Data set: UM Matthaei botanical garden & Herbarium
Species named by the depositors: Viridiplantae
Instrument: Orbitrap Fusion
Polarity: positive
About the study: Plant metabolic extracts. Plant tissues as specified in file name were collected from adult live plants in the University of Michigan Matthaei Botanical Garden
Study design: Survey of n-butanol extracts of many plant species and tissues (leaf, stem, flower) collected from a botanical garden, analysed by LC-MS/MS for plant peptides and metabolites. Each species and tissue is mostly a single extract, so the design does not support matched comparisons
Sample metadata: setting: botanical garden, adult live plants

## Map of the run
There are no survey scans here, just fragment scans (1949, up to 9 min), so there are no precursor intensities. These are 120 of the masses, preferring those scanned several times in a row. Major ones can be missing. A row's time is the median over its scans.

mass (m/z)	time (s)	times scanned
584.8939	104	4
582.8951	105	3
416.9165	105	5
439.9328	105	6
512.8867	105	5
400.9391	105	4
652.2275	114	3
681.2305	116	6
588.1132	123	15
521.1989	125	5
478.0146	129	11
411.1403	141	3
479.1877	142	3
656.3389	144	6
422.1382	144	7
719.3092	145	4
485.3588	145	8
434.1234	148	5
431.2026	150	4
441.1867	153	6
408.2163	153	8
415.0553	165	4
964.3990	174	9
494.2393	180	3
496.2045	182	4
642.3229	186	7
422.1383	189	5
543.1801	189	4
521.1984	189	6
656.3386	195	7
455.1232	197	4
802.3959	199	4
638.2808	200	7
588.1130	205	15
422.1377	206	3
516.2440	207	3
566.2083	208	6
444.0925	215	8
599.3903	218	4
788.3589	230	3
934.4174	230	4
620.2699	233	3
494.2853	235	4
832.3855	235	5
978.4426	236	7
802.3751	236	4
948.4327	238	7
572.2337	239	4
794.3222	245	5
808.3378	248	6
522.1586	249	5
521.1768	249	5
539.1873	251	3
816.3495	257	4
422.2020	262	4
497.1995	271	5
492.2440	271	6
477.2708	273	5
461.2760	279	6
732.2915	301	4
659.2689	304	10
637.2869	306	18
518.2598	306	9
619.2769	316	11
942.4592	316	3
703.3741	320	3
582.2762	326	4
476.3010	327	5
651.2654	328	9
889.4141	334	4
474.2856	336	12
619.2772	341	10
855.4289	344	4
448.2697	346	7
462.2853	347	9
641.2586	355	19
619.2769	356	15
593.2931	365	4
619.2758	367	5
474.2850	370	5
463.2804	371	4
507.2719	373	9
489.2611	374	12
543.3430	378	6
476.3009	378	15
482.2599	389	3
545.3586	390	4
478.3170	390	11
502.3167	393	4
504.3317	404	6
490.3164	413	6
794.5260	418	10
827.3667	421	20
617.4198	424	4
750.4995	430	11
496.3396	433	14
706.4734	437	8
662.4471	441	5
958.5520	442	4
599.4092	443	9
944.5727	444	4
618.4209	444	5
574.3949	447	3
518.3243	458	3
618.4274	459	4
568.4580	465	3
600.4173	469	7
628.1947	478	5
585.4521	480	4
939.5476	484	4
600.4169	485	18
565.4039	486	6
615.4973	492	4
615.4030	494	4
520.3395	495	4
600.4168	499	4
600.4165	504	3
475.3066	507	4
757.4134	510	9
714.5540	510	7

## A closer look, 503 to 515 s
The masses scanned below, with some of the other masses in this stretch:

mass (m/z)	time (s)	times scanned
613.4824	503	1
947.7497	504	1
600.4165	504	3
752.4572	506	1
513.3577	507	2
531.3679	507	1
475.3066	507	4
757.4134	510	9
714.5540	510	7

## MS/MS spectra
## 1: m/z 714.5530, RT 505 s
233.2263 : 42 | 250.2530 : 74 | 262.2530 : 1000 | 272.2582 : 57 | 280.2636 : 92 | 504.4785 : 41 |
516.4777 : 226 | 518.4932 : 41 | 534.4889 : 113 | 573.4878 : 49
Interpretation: A weak lead: HexCer 34:2;O3, C40H75NO9, [M+H]+.
Fragment ions: 233.2263 = C17H29+; 250.2530 = C17H32N+; 262.2530 = C18H32N+; 272.2582 = C16H34NO2+; 280.2636 = C18H34NO+; 504.4785 = C33H62NO2+; 516.4777 = C34H62NO2+; 518.4932 = C34H64NO2+; 534.4889 = C34H64NO3+; 573.4878 = C37H65O4+

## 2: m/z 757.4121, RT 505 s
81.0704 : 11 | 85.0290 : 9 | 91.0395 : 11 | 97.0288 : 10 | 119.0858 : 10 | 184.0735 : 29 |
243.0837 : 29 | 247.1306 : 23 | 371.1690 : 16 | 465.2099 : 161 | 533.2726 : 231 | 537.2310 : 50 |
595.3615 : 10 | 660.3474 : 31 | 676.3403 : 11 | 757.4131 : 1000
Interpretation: Best ion formula, uncertain: C40H62NaO12+.
Fragment ions: 81.0704 = C6H9+; 85.0290 = C4H5O2+; 91.0395 = C3H7O3+; 97.0288 = C5H5O2+; 119.0858 = C9H11+; 243.0837 = C9H16NaO6+; 247.1306 = C13H20NaO3+; 371.1690 = C16H28NaO8+; 465.2099 = C22H34NaO9+; 533.2726 = C27H42NaO9+; 537.2310 = C25H38NaO11+; 595.3615 = C34H52NaO7+; 660.3474 = C34H53NaO11+•; 757.4131 = C40H62NaO12+ (precursor)

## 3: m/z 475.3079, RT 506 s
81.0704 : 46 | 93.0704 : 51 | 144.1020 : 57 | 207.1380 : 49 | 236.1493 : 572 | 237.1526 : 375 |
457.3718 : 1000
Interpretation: Small ions: 144.1020 C7H14NO2+, 93.0704 C7H9+. No formula scored well. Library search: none.

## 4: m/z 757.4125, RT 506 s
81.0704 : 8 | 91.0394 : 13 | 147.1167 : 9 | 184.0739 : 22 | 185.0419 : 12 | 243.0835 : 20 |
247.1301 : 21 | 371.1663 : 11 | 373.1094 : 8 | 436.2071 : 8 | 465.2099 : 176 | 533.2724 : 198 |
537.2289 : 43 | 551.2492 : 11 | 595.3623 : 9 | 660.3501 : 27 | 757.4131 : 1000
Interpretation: Best ion formula, uncertain: C40H62NaO12+.
Fragment ions: 81.0704 = C6H9+; 91.0394 = C3H7O3+; 147.1167 = C11H15+; 185.0419 = C6H10NaO5+; 243.0835 = C9H16NaO6+; 247.1301 = C13H20NaO3+; 465.2099 = C22H34NaO9+; 533.2724 = C27H42NaO9+; 551.2492 = C28H39O11+; 595.3623 = C34H52NaO7+; 757.4131 = C40H62NaO12+ (precursor)

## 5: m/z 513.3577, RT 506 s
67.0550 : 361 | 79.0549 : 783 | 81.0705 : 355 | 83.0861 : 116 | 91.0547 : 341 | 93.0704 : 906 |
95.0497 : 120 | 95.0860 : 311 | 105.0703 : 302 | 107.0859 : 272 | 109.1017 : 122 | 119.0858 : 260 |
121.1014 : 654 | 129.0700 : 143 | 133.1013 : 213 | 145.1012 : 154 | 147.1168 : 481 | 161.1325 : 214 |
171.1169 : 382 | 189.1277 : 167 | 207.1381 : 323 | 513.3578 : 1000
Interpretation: The ion is C32H49O5+.
Fragment ions: 67.0550 = C5H7+; 79.0549 = C6H7+; 81.0705 = C6H9+; 83.0861 = C6H11+; 91.0547 = C7H7+; 93.0704 = C7H9+; 95.0497 = C6H7O+; 95.0860 = C7H11+; 105.0703 = C8H9+; 107.0859 = C8H11+; 109.1017 = C8H13+; 119.0858 = C9H11+; 121.1014 = C9H13+; 129.0700 = C10H9+; 133.1013 = C10H13+; 145.1012 = C11H13+; 147.1168 = C11H15+; 161.1325 = C12H17+; 171.1169 = C13H15+; 189.1277 = C13H17O+; 207.1381 = C13H19O2+; 513.3578 = C32H49O5+ (precursor)

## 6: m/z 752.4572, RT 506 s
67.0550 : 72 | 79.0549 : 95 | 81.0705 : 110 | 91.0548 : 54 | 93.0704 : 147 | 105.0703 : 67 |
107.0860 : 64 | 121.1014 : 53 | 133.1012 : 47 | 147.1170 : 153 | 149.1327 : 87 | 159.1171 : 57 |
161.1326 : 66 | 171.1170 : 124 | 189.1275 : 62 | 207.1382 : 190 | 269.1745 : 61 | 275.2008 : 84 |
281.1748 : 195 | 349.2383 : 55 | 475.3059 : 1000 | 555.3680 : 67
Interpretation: Small ions: 171.1170 C13H15+, 161.1326 C12H17+, 159.1171 C12H15+, 149.1327 C11H17+, 147.1170 C11H15+, 121.1014 C9H13+, 107.0860 C8H11+, 105.0703 C8H9+, 93.0704 C7H9+, 91.0548 C7H7+. Ranked ion formulas (unconfirmed): C40H66NO12+, score 0.41. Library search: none.

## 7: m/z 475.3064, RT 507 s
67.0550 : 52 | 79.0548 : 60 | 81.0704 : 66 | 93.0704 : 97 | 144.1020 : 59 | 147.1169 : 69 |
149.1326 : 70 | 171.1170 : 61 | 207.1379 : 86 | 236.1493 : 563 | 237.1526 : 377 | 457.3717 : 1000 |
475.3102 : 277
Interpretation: Small ions: 171.1170 C13H15+, 149.1326 C11H17+, 147.1169 C11H15+, 144.1020 C7H14NO2+, 93.0704 C7H9+, 81.0704 C6H9+. No formula scored well. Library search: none.

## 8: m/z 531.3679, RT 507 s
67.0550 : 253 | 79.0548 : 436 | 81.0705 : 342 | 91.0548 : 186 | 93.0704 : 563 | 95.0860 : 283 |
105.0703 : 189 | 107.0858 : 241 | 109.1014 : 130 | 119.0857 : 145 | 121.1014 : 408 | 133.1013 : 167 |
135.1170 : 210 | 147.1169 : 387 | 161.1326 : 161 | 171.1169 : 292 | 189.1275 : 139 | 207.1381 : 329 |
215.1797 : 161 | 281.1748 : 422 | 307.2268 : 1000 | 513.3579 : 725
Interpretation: The ion is C32H51O6+.
Fragment ions: 67.0550 = C5H7+; 79.0548 = C6H7+; 81.0705 = C6H9+; 91.0548 = C7H7+; 93.0704 = C7H9+; 95.0860 = C7H11+; 105.0703 = C8H9+; 107.0858 = C8H11+; 109.1014 = C8H13+; 119.0857 = C9H11+; 121.1014 = C9H13+; 133.1013 = C10H13+; 135.1170 = C10H15+; 147.1169 = C11H15+; 161.1326 = C12H17+; 171.1169 = C13H15+; 189.1275 = C13H17O+; 207.1381 = C13H19O2+; 215.1797 = C16H23+; 281.1748 = C16H25O4+; 307.2268 = C19H31O3+; 513.3579 = C32H49O5+ (H2O lost)

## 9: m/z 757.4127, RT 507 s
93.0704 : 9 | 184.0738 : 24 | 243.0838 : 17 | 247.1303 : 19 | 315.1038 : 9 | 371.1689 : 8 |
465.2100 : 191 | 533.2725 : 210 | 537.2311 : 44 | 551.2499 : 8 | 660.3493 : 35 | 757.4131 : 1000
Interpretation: Best ion formula, uncertain: C40H62NaO12+.
Fragment ions: 93.0704 = C7H9+; 243.0838 = C9H16NaO6+; 247.1303 = C13H20NaO3+; 371.1689 = C16H28NaO8+; 465.2100 = C22H34NaO9+; 533.2725 = C27H42NaO9+; 537.2311 = C25H38NaO11+; 551.2499 = C28H39O11+; 660.3493 = C34H53NaO11+•; 757.4131 = C40H62NaO12+ (precursor)

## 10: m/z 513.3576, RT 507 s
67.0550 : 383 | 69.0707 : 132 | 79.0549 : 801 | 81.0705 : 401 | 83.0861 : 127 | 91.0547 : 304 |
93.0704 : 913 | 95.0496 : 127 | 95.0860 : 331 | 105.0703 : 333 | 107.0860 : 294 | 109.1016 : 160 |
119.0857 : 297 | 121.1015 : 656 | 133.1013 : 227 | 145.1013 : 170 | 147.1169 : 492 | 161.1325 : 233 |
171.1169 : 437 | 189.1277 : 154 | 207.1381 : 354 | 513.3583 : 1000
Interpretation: The ion is C32H49O5+.
Fragment ions: 67.0550 = C5H7+; 69.0707 = C5H9+; 79.0549 = C6H7+; 81.0705 = C6H9+; 83.0861 = C6H11+; 91.0547 = C7H7+; 93.0704 = C7H9+; 95.0496 = C6H7O+; 95.0860 = C7H11+; 105.0703 = C8H9+; 107.0860 = C8H11+; 109.1016 = C8H13+; 119.0857 = C9H11+; 121.1015 = C9H13+; 133.1013 = C10H13+; 145.1013 = C11H13+; 147.1169 = C11H15+; 161.1325 = C12H17+; 171.1169 = C13H15+; 189.1277 = C13H17O+; 207.1381 = C13H19O2+; 513.3583 = C32H49O5+ (precursor)

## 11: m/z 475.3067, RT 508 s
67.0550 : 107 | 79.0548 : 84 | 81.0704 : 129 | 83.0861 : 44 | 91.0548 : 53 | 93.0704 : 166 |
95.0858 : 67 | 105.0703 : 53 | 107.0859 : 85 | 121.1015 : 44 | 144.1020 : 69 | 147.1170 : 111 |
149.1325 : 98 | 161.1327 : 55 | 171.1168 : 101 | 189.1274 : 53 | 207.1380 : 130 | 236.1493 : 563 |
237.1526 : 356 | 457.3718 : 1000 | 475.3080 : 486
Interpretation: Best ion formula, uncertain: C28H43O6+. Another ion of the same compound would help confirm this.

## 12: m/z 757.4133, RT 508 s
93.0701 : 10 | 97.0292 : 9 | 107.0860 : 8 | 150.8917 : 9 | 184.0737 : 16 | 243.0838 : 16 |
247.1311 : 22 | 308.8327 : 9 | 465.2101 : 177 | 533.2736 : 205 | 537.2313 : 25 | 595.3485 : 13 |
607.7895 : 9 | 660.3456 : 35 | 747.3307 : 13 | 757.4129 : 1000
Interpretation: Best ion formula, uncertain: C40H62NaO12+.
Fragment ions: 93.0701 = C7H9+; 97.0292 = C5H5O2+; 107.0860 = C8H11+; 243.0838 = C9H16NaO6+; 247.1311 = C13H20NaO3+; 465.2101 = C22H34NaO9+; 533.2736 = C27H42NaO9+; 537.2313 = C25H38NaO11+; 595.3485 = C32H51O10+; 757.4129 = C40H62NaO12+ (precursor)

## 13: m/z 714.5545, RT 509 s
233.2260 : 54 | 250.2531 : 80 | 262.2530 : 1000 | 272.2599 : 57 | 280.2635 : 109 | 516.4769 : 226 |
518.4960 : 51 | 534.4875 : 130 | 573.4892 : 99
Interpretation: A weak lead: HexCer 34:2;O3, C40H75NO9, [M+H]+.
Fragment ions: 233.2260 = C17H29+; 250.2531 = C17H32N+; 262.2530 = C18H32N+; 280.2635 = C18H34NO+; 516.4769 = C34H62NO2+; 534.4875 = C34H64NO3+; 573.4892 = C37H65O4+

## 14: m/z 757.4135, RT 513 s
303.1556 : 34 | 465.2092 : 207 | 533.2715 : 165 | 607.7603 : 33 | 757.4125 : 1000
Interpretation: The ion is C40H62NaO12+.
Fragment ions: 465.2092 = C22H34NaO9+; 533.2715 = C27H42NaO9+; 757.4125 = C40H62NaO12+ (precursor)

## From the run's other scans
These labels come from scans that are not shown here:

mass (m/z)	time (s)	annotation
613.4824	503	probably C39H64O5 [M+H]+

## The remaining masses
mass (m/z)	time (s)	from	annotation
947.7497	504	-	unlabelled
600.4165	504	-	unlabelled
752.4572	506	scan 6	unlabelled
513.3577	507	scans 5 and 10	C32H49O5+
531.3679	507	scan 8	C32H51O6+
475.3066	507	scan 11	tentatively C28H43O6+
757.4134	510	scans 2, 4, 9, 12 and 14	tentatively C40H62NaO12+
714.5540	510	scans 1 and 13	tentatively HexCer 34:2;O3, C40H75NO9 [M+H]+